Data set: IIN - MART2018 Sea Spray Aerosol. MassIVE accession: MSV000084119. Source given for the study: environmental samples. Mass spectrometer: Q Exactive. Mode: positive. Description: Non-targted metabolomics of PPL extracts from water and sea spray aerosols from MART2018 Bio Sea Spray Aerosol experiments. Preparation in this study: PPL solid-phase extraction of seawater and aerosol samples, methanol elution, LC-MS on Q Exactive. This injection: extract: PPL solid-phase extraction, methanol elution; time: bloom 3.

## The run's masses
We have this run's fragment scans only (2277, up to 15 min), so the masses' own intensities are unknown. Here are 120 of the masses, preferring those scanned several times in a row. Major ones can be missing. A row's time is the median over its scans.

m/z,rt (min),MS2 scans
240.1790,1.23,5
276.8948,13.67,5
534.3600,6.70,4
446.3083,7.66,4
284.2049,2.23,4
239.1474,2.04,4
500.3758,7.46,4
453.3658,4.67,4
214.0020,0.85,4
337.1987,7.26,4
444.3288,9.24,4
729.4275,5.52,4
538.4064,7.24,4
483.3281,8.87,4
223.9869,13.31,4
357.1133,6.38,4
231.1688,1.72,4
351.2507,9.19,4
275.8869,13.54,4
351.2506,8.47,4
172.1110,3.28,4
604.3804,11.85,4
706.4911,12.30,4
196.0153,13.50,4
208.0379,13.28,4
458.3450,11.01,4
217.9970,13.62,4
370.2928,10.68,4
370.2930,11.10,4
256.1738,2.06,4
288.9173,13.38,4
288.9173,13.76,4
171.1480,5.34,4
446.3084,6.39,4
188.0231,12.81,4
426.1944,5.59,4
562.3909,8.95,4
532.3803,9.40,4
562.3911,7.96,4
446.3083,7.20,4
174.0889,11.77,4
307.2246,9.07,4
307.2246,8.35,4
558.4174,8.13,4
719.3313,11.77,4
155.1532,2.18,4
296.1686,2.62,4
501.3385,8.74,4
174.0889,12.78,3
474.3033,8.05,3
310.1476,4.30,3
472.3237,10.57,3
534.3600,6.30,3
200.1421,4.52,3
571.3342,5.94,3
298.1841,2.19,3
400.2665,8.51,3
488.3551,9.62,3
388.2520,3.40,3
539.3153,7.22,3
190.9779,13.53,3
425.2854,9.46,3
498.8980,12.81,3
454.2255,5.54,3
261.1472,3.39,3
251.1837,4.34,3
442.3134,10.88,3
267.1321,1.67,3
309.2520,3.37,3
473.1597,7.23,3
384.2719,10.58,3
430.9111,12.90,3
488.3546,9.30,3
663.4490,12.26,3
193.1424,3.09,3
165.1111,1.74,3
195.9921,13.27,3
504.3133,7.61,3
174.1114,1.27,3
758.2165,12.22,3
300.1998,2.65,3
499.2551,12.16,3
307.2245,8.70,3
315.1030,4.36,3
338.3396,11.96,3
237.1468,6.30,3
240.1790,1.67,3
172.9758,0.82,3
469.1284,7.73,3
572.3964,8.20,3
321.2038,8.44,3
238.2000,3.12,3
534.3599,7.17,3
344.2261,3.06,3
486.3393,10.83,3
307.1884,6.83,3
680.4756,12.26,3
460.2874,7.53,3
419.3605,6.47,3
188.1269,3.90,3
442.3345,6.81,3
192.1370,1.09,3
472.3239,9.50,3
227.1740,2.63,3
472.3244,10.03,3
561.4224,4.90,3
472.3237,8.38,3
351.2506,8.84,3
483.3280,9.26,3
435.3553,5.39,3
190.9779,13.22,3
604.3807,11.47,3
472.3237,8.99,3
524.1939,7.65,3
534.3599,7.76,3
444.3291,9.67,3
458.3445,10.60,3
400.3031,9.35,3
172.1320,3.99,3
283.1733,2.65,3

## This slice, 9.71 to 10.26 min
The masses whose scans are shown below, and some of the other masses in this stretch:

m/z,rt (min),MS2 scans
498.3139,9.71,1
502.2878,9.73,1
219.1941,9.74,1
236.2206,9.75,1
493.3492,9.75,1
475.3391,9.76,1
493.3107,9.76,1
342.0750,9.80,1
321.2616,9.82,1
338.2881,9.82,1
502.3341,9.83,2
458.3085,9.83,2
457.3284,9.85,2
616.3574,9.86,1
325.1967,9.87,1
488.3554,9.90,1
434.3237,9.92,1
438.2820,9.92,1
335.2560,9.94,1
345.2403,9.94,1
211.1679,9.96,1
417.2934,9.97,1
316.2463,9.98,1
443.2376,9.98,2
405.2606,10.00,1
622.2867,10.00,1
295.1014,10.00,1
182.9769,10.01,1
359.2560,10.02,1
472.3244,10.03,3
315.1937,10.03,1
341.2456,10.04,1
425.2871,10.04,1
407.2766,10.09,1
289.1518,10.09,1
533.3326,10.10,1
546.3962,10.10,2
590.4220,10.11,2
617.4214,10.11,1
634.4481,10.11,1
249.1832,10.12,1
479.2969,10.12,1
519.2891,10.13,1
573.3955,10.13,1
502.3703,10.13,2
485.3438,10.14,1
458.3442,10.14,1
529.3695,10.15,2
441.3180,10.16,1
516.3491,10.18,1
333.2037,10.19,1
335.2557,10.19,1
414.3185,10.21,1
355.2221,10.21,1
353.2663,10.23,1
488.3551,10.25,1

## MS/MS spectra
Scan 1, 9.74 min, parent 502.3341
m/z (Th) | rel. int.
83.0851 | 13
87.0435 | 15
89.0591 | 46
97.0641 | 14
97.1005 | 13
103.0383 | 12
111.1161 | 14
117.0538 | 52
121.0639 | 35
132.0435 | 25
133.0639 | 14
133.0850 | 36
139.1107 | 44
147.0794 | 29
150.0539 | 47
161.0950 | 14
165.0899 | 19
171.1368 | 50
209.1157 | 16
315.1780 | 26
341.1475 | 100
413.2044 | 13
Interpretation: Ion formula C26H48NO8+; adduct and structure open. This scan alone may not settle the call. Confidence 0.96.
Annotated peaks: 315.1780 C16H27O6+ | 209.1157 C12H17O3+ | 171.1368 C10H19O2+ | 165.0899 C10H13O2+ | 161.0950 C11H13O+ | 150.0539 C8H8NO2+ | 147.0794 C10H11O+ | 139.1107 C9H15O+ | 133.0850 C6H13O3+ | 133.0639 C9H9O+ | 121.0639 C8H9O+ | 117.0538 C5H9O3+ | 111.1161 C8H15+ | 103.0383 C4H7O3+ | 97.1005 C7H13+ | 97.0641 C6H9O+ | 89.0591 C4H9O2+ | 87.0435 C4H7O2+ | 83.0851 C6H11+

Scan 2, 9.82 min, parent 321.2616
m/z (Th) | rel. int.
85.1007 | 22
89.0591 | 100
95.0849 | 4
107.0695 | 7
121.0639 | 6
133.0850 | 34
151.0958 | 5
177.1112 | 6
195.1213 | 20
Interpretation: [M+H]+ of C17H36O5; a weak lead is 2-[2-[2-(2-nonoxyethoxy)ethoxy]ethoxy]ethanol, CCCCCCCCCOCCOCCOCCOCCO or something close to it. Confidence 0.51. Likely class: Organooxygen compounds.
Ranked candidates for C17H36O5 [M+H]+: 2-[2-[2-(2-nonoxyethoxy)ethoxy]ethoxy]ethanol, CCCCCCCCCOCCOCCOCCOCCO (0.20) | not listed (0.80)
Annotated peaks: 195.1213 C8H19O5+ | 151.0958 C6H15O4+ | 121.0639 C8H9O+ | 107.0695 C4H11O3+ | 95.0849 C7H11+ | 85.1007 C6H13+

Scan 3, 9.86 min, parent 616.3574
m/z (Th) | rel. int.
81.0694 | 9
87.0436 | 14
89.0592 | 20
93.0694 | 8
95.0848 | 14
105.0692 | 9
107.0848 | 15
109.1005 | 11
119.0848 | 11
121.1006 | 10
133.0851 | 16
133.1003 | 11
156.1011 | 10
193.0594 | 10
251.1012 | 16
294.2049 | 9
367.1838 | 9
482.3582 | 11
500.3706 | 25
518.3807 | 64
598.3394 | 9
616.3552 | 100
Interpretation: Ion formula probably C31H55NO9P+. Another ion of the same compound would help confirm this. Confidence 0.73.
Annotated peaks: 616.3552 C31H55NO9P+ precursor | 518.3807 C31H52NO5+ loss of H3PO4 | 294.2049 C17H28NO3+ | 156.1011 C8H14NO2+ | 133.1003 C10H13+ | 121.1006 C9H13+ | 119.0848 C9H11+ | 109.1005 C8H13+ | 107.0848 C8H11+ | 105.0692 C8H9+ | 95.0848 C7H11+ | 93.0694 C7H9+ | 87.0436 C4H7O2+ | 81.0694 C6H9+

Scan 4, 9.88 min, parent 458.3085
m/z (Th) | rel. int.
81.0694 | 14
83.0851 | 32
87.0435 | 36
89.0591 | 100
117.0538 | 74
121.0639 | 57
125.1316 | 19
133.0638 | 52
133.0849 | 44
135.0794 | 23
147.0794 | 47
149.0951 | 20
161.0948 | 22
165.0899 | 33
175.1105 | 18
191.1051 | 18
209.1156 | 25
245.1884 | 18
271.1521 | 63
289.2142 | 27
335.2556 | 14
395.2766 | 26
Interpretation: Ion C24H44NO7+, likely [M+NH4]+ of C24H40O7; structure open. This scan alone may not settle the call. Confidence 0.82.
Annotated peaks: 395.2766 C23H39O5+ loss of CH5NO2 | 335.2556 C21H35O3+ | 271.1521 C14H23O5+ | 245.1884 C17H25O+ | 209.1156 C12H17O3+ | 191.1051 C12H15O2+ | 175.1105 C12H15O+ | 165.0899 C10H13O2+ | 161.0948 C11H13O+ | 149.0951 C10H13O+ | 147.0794 C10H11O+ | 135.0794 C9H11O+ | 133.0638 C9H9O+ | 125.1316 C9H17+ | 121.0639 C8H9O+ | 117.0538 C5H9O3+ | 87.0435 C4H7O2+ | 83.0851 C6H11+ | 81.0694 C6H9+

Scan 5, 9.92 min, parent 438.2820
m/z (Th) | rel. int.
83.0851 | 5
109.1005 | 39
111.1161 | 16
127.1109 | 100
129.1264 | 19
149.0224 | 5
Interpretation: Ion C24H40NO6+, likely [M+NH4]+ of C24H36O6; structure open. Confidence 0.81.
Annotated peaks: 149.0224 C8H5O3+ | 129.1264 C8H17O+ | 127.1109 C8H15O+ | 111.1161 C8H15+ | 109.1005 C8H13+ | 83.0851 C6H11+

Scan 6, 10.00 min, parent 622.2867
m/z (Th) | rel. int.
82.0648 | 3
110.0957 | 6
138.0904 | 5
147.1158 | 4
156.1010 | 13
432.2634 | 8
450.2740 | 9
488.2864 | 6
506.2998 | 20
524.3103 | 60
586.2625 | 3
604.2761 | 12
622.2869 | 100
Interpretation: Losses from the precursor: H2O to 604.2761, H3PO4 to 524.3103. Fragments with one fitting formula: 156.1010 C8H14NO2+, 147.1158 C11H15+, 138.0904 C8H12NO+, 110.0957 C7H12N+. No confident formula. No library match.

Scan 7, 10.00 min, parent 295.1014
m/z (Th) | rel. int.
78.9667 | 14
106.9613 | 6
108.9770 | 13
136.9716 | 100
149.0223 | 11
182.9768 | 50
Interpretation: Ion C12H23O4S2+, likely [M+H]+ of C12H22O4S2; structure open. Confidence 0.78. Likely class: Carboxylic acids and derivatives.
Annotated peaks: 182.9768 C4H7O4S2+ | 136.9716 C3H5O2S2+ | 108.9770 C2H5OS2+ | 106.9613 C2H3OS2+ | 78.9667 CH3S2+

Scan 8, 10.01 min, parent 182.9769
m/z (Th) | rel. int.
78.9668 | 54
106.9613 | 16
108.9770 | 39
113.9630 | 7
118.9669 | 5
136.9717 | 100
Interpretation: [M+H]+ of C4H6O4S2; best candidate, uncertain: 2-(carboxymethyldisulfanyl)acetic acid, O=C(O)CSSCC(=O)O. Confidence 0.56. Likely class: Carboxylic acids and derivatives.
Ranked candidates for C4H6O4S2 [M+H]+: 2-(carboxymethyldisulfanyl)acetic acid, O=C(O)CSSCC(=O)O (0.56) | (2-sulfanylacetyl)sulfanyl 2-hydroxyacetate, O=C(CO)OSC(=O)CS (0.03) | not listed (0.41)
Annotated peaks: 136.9717 C3H5O2S2+ loss of CH2O2 | 108.9770 C2H5OS2+ loss of C2H2O3 | 106.9613 C2H3OS2+ loss of C2H4O3 | 78.9668 CH3S2+

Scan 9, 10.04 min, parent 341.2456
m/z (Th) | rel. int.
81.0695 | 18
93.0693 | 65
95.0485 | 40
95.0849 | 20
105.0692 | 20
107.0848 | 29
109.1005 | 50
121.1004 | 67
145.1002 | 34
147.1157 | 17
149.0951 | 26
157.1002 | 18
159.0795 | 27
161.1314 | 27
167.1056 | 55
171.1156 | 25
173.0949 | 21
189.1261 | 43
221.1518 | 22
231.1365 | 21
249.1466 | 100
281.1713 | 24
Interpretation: Ion formula C23H33O2+; adduct and structure open. Another ion of the same compound would help confirm this. Confidence 0.94.
Annotated peaks: 231.1365 C15H19O2+ | 221.1518 C14H21O2+ | 189.1261 C13H17O+ | 173.0949 C12H13O+ | 171.1156 C13H15+ | 167.1056 C10H15O2+ | 161.1314 C12H17+ | 159.0795 C11H11O+ | 157.1002 C12H13+ | 149.0951 C10H13O+ | 147.1157 C11H15+ | 145.1002 C11H13+ | 121.1004 C9H13+ | 109.1005 C8H13+ | 107.0848 C8H11+ | 105.0692 C8H9+ | 95.0849 C7H11+ | 95.0485 C6H7O+ | 93.0693 C7H9+ | 81.0695 C6H9+

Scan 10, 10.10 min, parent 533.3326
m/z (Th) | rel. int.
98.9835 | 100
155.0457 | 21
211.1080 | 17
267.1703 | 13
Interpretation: Ion formula C24H55O8P2+; adduct and structure open. Confidence 0.99. Likely class: Organic phosphoric acids and derivatives.
Annotated peaks: 267.1703 C12H28O4P+ | 211.1080 C8H20O4P+ | 155.0457 C4H12O4P+ | 98.9835 H4O4P+

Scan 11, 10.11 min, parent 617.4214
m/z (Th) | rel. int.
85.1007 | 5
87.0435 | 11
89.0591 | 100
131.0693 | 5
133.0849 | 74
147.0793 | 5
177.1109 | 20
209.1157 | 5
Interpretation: Likely Nonoxynol-9, CCCCCCCCCc1ccc(OCCOCCOCCOCCOCCOCCOCCOCCOCCO)cc1 or a close isomer (C33H60O10, [M+H]+). Confidence 0.87.
Ranked candidates for C33H60O10 [M+H]+: Nonoxynol-9, CCCCCCCCCc1ccc(OCCOCCOCCOCCOCCOCCOCCOCCOCCO)cc1 (0.37) | CCC(C)CC(C)(CC)c1ccc(OCCOCCOCCOCCOCCOCCOCCOCCOCCO)cc1 (0.13) | CCC(C)CCC(CC)c1ccc(OCCOCCOCCOCCOCCOCCOCCOCCOCCO)cc1 (0.09) | CCCCCCC(C)(C)c1ccc(OCCOCCOCCOCCOCCOCCOCCOCCOCCO)cc1 (0.06) | not listed (0.35)
Annotated peaks: 209.1157 C12H17O3+ | 177.1109 C8H17O4+ | 147.0793 C10H11O+ | 133.0849 C6H13O3+ | 131.0693 C6H11O3+ | 89.0591 C4H9O2+ | 87.0435 C4H7O2+ | 85.1007 C6H13+

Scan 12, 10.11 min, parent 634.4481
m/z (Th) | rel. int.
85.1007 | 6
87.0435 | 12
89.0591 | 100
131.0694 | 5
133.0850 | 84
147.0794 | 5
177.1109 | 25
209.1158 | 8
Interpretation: Elutes with scan 11, and the two masses fit one molecule, C33H60O10, as [M+H]+ there and [M+NH4]+ here. Level 3: C33H60O10 | [M+NH4]+ | Nonoxynol-9 or isomer | CCCCCCCCCc1ccc(OCCOCCOCCOCCOCCOCCOCCOCCOCCO)cc1. (Phenol ethers).
Annotated peaks: 209.1158 C12H17O3+ | 177.1109 C8H17O4+ | 147.0794 C10H11O+ | 133.0850 C6H13O3+ | 131.0694 C6H11O3+ | 89.0591 C4H9O2+ | 87.0435 C4H7O2+ | 85.1007 C6H13+

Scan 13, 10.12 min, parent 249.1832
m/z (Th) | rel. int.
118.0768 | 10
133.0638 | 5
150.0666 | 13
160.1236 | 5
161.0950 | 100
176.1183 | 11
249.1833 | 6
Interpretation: Ion formula C16H25O2+; adduct and structure open. Confidence 0.98.
Annotated peaks: 249.1833 C16H25O2+ precursor | 176.1183 C12H16O+• | 161.0950 C11H13O+ loss of C5H12O | 150.0666 C9H10O2+• | 133.0638 C9H9O+

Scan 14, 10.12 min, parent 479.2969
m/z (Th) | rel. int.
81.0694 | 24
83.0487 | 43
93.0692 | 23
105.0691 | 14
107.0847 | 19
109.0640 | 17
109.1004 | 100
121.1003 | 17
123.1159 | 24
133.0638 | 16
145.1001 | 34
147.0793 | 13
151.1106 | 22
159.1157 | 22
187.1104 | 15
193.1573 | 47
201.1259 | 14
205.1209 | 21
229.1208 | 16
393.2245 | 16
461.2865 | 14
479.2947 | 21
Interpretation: Ion formula C27H43O7+; adduct and structure open. Confidence 1.00.
Annotated peaks: 479.2947 C27H43O7+ precursor | 461.2865 C27H41O6+ loss of H2O | 393.2245 C22H33O6+ loss of C5H10O | 229.1208 C15H17O2+ | 205.1209 C13H17O2+ | 201.1259 C14H17O+ | 193.1573 C13H21O+ | 187.1104 C13H15O+ | 159.1157 C12H15+ | 151.1106 C10H15O+ | 147.0793 C10H11O+ | 145.1001 C11H13+ | 133.0638 C9H9O+ | 123.1159 C9H15+ | 121.1003 C9H13+ | 109.1004 C8H13+ | 109.0640 C7H9O+ | 107.0847 C8H11+ | 105.0691 C8H9+ | 93.0692 C7H9+ | 83.0487 C5H7O+ | 81.0694 C6H9+

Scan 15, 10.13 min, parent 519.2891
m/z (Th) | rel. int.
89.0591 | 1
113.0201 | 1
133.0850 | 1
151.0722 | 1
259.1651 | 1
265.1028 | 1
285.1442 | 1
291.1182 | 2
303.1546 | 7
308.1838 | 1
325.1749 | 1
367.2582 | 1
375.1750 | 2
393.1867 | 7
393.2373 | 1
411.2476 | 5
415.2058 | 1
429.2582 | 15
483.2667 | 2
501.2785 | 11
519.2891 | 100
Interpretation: Ion C27H44NaO8+, likely [M+Na]+ of C27H44O8; structure open. Confidence 0.98.
Annotated peaks: 519.2891 C27H44NaO8+ precursor | 501.2785 C27H42NaO7+ loss of H2O | 429.2582 C24H38NaO5+ loss of C3H6O3 | 415.2058 C22H32NaO6+ | 411.2476 C24H36NaO4+ | 393.1867 C19H30NaO7+ | 375.1750 C19H28NaO6+ | 367.2582 C23H36NaO2+ | 325.1749 C19H26NaO3+ | 303.1546 C16H24NaO4+ | 291.1182 C14H20NaO5+ | 285.1442 C16H22NaO3+ | 265.1028 C12H18NaO5+ | 259.1651 C15H24NaO2+ | 151.0722 C7H12NaO2+ | 113.0201 C3H6NaO3+

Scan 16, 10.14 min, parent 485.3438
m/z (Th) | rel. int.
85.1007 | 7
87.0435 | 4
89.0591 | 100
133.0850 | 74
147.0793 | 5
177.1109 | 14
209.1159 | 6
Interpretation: Ion formula C27H49O7+; adduct and structure open. Confidence 0.93.
Annotated peaks: 209.1159 C12H17O3+ | 147.0793 C10H11O+ | 87.0435 C4H7O2+ | 85.1007 C6H13+

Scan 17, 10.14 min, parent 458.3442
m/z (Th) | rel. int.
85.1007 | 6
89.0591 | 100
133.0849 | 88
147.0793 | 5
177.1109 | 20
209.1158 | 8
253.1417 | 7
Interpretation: [M+NH4]+ of C25H44O6; a weak lead is CCCCCCCCCc1ccc(OCCOCCOCCOCCOCCO)cc1 or something close to it. Confidence 0.52. Likely class: Benzene and substituted derivatives.
Ranked candidates for C25H44O6 [M+NH4]+: CCCCCCCCCc1ccc(OCCOCCOCCOCCOCCO)cc1 (0.34) | CCCCCCC(C)(C)c1ccc(OCCOCCOCCOCCOCCO)cc1 (0.27) | not listed (0.39)
Annotated peaks: 209.1158 C12H17O3+ | 147.0793 C10H11O+ | 85.1007 C6H13+

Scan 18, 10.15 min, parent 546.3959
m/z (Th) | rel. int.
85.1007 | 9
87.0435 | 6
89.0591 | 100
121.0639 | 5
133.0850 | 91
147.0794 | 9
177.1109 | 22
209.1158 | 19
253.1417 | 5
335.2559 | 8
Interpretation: Ion C29H56NO8+, likely [M+NH4]+ of C29H52O8; structure open. Confidence 0.98. Likely class: Benzene and substituted derivatives.
Ranked candidates for C29H52O8 [M+NH4]+: CCCCCCC(C)(C)c1ccc(OCCOCCOCCOCCOCCOCCOCCO)cc1 (0.31) | CCCCCCCCCc1ccc(OCCOCCOCCOCCOCCOCCOCCO)cc1 (0.23) | not listed (0.46)
Annotated peaks: 253.1417 C14H21O4+ | 209.1158 C12H17O3+ | 147.0794 C10H11O+ | 121.0639 C8H9O+ | 87.0435 C4H7O2+ | 85.1007 C6H13+

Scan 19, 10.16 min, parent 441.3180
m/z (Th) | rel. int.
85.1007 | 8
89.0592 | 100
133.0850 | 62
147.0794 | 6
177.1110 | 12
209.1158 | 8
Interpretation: Appears at about the same time as scan 17, and the two masses fit one molecule, C25H44O6, as [M+NH4]+ there and [M+H]+ here. The ion is then C25H45O6+.
Ranked candidates for C25H44O6 [M+H]+: CCCCCCCCCc1ccc(OCCOCCOCCOCCOCCO)cc1 (0.47) | CCCCCCCCCc1ccccc1OCCOCCOCCOCCOCCO (0.04) | not listed (0.49)
Annotated peaks: 209.1158 C12H17O3+ | 147.0794 C10H11O+ | 85.1007 C6H13+

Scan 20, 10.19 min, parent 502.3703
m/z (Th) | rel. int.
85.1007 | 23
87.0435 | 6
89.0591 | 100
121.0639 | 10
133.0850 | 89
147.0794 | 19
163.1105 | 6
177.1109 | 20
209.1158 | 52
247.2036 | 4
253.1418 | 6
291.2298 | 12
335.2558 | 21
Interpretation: Ion C27H52NO7+, likely [M+NH4]+ of C27H48O7; structure open. Confidence 0.99. Likely class: Benzene and substituted derivatives.
Ranked candidates for C27H48O7 [M+NH4]+: CCCCCCC(C)(C)c1ccc(OCCOCCOCCOCCOCCOCCO)cc1 (0.19) | CCCCCCCCCc1ccc(OCCOCCOCCOCCOCCOCCO)cc1 (0.11) | not listed (0.70)
Annotated peaks: 253.1418 C14H21O4+ | 247.2036 C17H27O+ | 209.1158 C12H17O3+ | 163.1105 C11H15O+ | 147.0794 C10H11O+ | 121.0639 C8H9O+ | 87.0435 C4H7O2+ | 85.1007 C6H13+

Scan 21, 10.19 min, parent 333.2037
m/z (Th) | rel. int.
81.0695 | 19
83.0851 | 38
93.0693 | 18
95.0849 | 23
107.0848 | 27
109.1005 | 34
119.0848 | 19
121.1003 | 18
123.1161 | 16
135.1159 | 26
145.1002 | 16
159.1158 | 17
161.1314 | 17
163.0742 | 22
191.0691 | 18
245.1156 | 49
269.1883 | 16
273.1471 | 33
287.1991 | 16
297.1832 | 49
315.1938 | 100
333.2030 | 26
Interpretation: Level 3: related to the [M+H-H2O]+ ion of 12,15-dihydroxy-7-methyl-8-oxabicyclo[11.3.0]hexadeca-2,10-dien-9-one, CC1CCCC=CC2CC(O)CC2C(O)C=CC(=O)O1, with +C4H6O (+70.0419 Da). Ion formula C20H29O4+. Treat the relationship as a lead only.
Annotated peaks: 333.2030 C20H29O4+ precursor | 315.1938 C20H27O3+ loss of H2O | 297.1832 C20H25O2+ loss of 2 H2O | 287.1991 C19H27O2+ loss of CH2O2 | 269.1883 C19H25O+ loss of CH2O2 + H2O | 245.1156 C15H17O3+ loss of C5H12O | 163.0742 C10H11O2+ | 161.1314 C12H17+ | 159.1158 C12H15+ | 145.1002 C11H13+ | 135.1159 C10H15+ | 123.1161 C9H15+ | 121.1003 C9H13+ | 119.0848 C9H11+ | 109.1005 C8H13+ | 107.0848 C8H11+ | 95.0849 C7H11+ | 93.0693 C7H9+ | 83.0851 C6H11+ | 81.0695 C6H9+

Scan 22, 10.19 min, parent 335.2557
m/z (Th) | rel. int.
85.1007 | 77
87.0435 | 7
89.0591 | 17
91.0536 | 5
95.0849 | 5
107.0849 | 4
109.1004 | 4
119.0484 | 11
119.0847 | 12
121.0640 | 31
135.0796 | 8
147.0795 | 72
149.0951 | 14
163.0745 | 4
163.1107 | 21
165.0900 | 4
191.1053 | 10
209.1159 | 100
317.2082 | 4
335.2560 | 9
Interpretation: Ion formula C21H35O3+; adduct and structure open. Confidence 0.93.
Annotated peaks: 335.2560 C21H35O3+ precursor | 209.1159 C12H17O3+ | 191.1053 C12H15O2+ | 165.0900 C10H13O2+ | 163.1107 C11H15O+ | 163.0745 C10H11O2+ | 149.0951 C10H13O+ | 147.0795 C10H11O+ | 135.0796 C9H11O+ | 121.0640 C8H9O+ | 119.0847 C9H11+ | 119.0484 C8H7O+ | 109.1004 C8H13+ | 107.0849 C8H11+ | 95.0849 C7H11+ | 91.0536 C7H7+ | 87.0435 C4H7O2+ | 85.1007 C6H13+

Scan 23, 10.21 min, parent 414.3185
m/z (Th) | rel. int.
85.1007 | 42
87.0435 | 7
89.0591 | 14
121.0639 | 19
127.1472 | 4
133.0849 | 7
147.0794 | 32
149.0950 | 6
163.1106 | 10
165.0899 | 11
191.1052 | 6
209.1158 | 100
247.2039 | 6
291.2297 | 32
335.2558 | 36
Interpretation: Ion C23H44NO5+, likely [M+NH4]+ of C23H40O5; structure open. Confidence 1.00.
Annotated peaks: 335.2558 C21H35O3+ | 209.1158 C12H17O3+ | 191.1052 C12H15O2+ | 165.0899 C10H13O2+ | 163.1106 C11H15O+ | 149.0950 C10H13O+ | 147.0794 C10H11O+ | 127.1472 C9H19+ | 121.0639 C8H9O+ | 87.0435 C4H7O2+ | 85.1007 C6H13+

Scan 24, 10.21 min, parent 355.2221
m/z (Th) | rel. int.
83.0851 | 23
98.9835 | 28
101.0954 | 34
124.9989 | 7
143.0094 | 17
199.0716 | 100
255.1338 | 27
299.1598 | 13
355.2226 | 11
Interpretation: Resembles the [M+H]+ spectrum of Bis(2-butoxyethyl) hydrogen phosphate (CCCCOCCOP(=O)(O)OCCOCCCC, m/z 299.1618); the precursor differs by +C4H8. That gives C16H35O6P ([M+H]+). The link is tentative.
Annotated peaks: 355.2226 C16H36O6P+ precursor | 299.1598 C12H28O6P+ loss of C4H8 | 255.1338 C10H24O5P+ | 199.0716 C6H16O5P+ | 143.0094 C2H8O5P+ | 101.0954 C6H13O+ | 98.9835 H4O4P+ | 83.0851 C6H11+

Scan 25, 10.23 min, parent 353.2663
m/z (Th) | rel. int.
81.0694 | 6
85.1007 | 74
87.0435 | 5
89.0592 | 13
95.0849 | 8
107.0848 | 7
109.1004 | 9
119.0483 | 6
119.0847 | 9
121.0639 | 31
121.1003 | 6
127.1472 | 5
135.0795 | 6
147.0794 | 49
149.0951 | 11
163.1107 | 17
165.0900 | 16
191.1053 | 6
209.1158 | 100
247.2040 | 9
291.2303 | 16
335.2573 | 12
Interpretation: Ion formula probably C21H37O4+. Confidence 0.87.
Annotated peaks: 291.2303 C19H31O2+ loss of C2H6O2 | 247.2040 C17H27O+ | 209.1158 C12H17O3+ | 191.1053 C12H15O2+ | 165.0900 C10H13O2+ | 163.1107 C11H15O+ | 149.0951 C10H13O+ | 147.0794 C10H11O+ | 135.0795 C9H11O+ | 127.1472 C9H19+ | 121.1003 C9H13+ | 121.0639 C8H9O+ | 119.0847 C9H11+ | 119.0483 C8H7O+ | 109.1004 C8H13+ | 107.0848 C8H11+ | 95.0849 C7H11+ | 87.0435 C4H7O2+ | 85.1007 C6H13+ | 81.0694 C6H9+

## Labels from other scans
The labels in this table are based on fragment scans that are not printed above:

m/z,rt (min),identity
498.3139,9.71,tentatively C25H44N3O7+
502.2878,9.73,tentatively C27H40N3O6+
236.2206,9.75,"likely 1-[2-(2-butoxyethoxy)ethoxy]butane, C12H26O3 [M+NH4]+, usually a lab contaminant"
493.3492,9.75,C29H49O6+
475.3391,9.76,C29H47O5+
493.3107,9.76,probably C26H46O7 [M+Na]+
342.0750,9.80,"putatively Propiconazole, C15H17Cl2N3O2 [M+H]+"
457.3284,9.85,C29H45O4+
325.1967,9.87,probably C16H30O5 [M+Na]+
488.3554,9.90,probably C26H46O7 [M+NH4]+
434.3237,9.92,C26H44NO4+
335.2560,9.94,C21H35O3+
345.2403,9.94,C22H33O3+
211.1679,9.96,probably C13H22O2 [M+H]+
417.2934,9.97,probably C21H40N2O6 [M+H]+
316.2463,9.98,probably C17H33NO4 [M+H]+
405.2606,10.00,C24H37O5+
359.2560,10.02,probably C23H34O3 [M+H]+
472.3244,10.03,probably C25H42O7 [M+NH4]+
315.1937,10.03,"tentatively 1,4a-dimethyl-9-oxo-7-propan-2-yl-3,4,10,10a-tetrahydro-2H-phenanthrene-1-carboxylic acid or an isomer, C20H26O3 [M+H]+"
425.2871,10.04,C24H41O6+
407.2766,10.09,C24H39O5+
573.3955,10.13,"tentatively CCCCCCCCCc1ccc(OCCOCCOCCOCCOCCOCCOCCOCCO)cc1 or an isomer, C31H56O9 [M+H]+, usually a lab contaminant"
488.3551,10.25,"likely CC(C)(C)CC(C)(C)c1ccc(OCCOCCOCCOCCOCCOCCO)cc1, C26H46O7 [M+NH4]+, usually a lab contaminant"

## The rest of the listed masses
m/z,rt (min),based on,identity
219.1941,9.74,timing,"probably [M+H]+ of the molecule that gives 236.2206 (likely 1-[2-(2-butoxyethoxy)ethoxy]butane), usually a lab contaminant"
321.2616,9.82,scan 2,"tentatively 2-[2-[2-(2-nonoxyethoxy)ethoxy]ethoxy]ethanol or an isomer, C17H36O5 [M+H]+, usually a lab contaminant"
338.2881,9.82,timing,"probably [M+NH4]+ of the molecule that gives 321.2616 (C17H36O5), usually a lab contaminant"
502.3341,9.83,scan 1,probably C26H48NO8+
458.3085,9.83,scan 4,probably C24H40O7 [M+NH4]+
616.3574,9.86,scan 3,tentatively C31H55NO9P+
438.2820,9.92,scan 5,probably C24H36O6 [M+NH4]+
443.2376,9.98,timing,probably [M+Na]+ of the molecule that gives 438.2820 (C24H36O6)
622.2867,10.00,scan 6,unassigned
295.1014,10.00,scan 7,probably C12H22O4S2 [M+H]+
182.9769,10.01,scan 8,"tentatively 2-(carboxymethyldisulfanyl)acetic acid, C4H6O4S2 [M+H]+"
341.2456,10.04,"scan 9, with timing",probably [M+H-H2O]+ of the molecule that gives 359.2560 (C23H34O3)
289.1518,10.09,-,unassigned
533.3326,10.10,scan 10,C24H55O8P2+
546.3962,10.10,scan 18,probably C29H52O8 [M+NH4]+
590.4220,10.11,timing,"probably [M+NH4]+ of the molecule that gives 573.3955 (tentatively CCCCCCCCCc1ccc(OCCOCCOCCOCCOCCOCCOCCOCCO)cc1 or an isomer), usually a lab contaminant"
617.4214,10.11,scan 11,"likely Nonoxynol-9 or an isomer, C33H60O10 [M+H]+, usually a lab contaminant"
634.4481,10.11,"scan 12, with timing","probably [M+NH4]+ of the molecule that gives 617.4214 (likely Nonoxynol-9 or an isomer), usually a lab contaminant"
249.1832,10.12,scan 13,C16H25O2+
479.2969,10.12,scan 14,C27H43O7+
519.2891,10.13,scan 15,probably C27H44O8 [M+Na]+
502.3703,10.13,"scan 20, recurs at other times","probably C27H48O7 [M+NH4]+ (perhaps background, or a peak's tail)"
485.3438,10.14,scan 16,"C27H49O7+, in a PEG-type series, so probably a contaminant"
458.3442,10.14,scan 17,"tentatively CCCCCCCCCc1ccc(OCCOCCOCCOCCOCCO)cc1 or an isomer, C25H44O6 [M+NH4]+, usually a lab contaminant"
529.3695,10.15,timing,probably [M+H]+ of the molecule that gives 546.3962 (C29H52O8)
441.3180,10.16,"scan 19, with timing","probably [M+H]+ of the molecule that gives 458.3442 (tentatively CCCCCCCCCc1ccc(OCCOCCOCCOCCOCCO)cc1 or an isomer), usually a lab contaminant"
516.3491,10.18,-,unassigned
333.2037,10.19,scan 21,C20H29O4+
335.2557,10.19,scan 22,C21H35O3+
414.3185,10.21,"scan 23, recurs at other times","probably C23H40O5 [M+NH4]+ (perhaps background, or a peak's tail)"
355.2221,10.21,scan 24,probably C16H35O6P [M+H]+
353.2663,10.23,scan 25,"tentatively C21H37O4+, in a PEG-type series, so probably a contaminant"

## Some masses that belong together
- At 9.75 min, 2 masses probably come from one molecule, likely 1-[2-(2-butoxyethoxy)ethoxy]butane (C12H26O3), usually a lab contaminant: 236.2206 [M+NH4]+ and 219.1941 [M+H]+.
- At 9.82 min, 2 masses probably come from one molecule, tentatively 2-[2-[2-(2-nonoxyethoxy)ethoxy]ethoxy]ethanol or an isomer (C17H36O5), usually a lab contaminant: 321.2616 [M+H]+ and 338.2881 [M+NH4]+.
- At 9.92 min, 2 masses probably come from one molecule, C24H36O6: 438.2820 [M+NH4]+ and 443.2376 [M+Na]+.
- At 10.02 min, 2 masses probably come from one molecule, C23H34O3: 359.2560 [M+H]+ and 341.2456 [M+H-H2O]+.
- At 10.10 min, 2 masses probably come from one molecule, C29H52O8: 546.3962 [M+NH4]+ and 529.3695 [M+H]+.
- At 10.11 min, 2 masses probably come from one molecule, likely Nonoxynol-9 or an isomer (C33H60O10), usually a lab contaminant: 617.4214 [M+H]+ and 634.4481 [M+NH4]+.
- At 10.13 min, 2 masses probably come from one molecule, tentatively CCCCCCCCCc1ccc(OCCOCCOCCOCCOCCOCCOCCOCCO)cc1 or an isomer (C31H56O9), usually a lab contaminant: 573.3955 [M+H]+ and 590.4220 [M+NH4]+.
- At 10.14 min, 2 masses probably come from one molecule, tentatively CCCCCCCCCc1ccc(OCCOCCOCCOCCOCCO)cc1 or an isomer (C25H44O6), usually a lab contaminant: 458.3442 [M+NH4]+ and 441.3180 [M+H]+.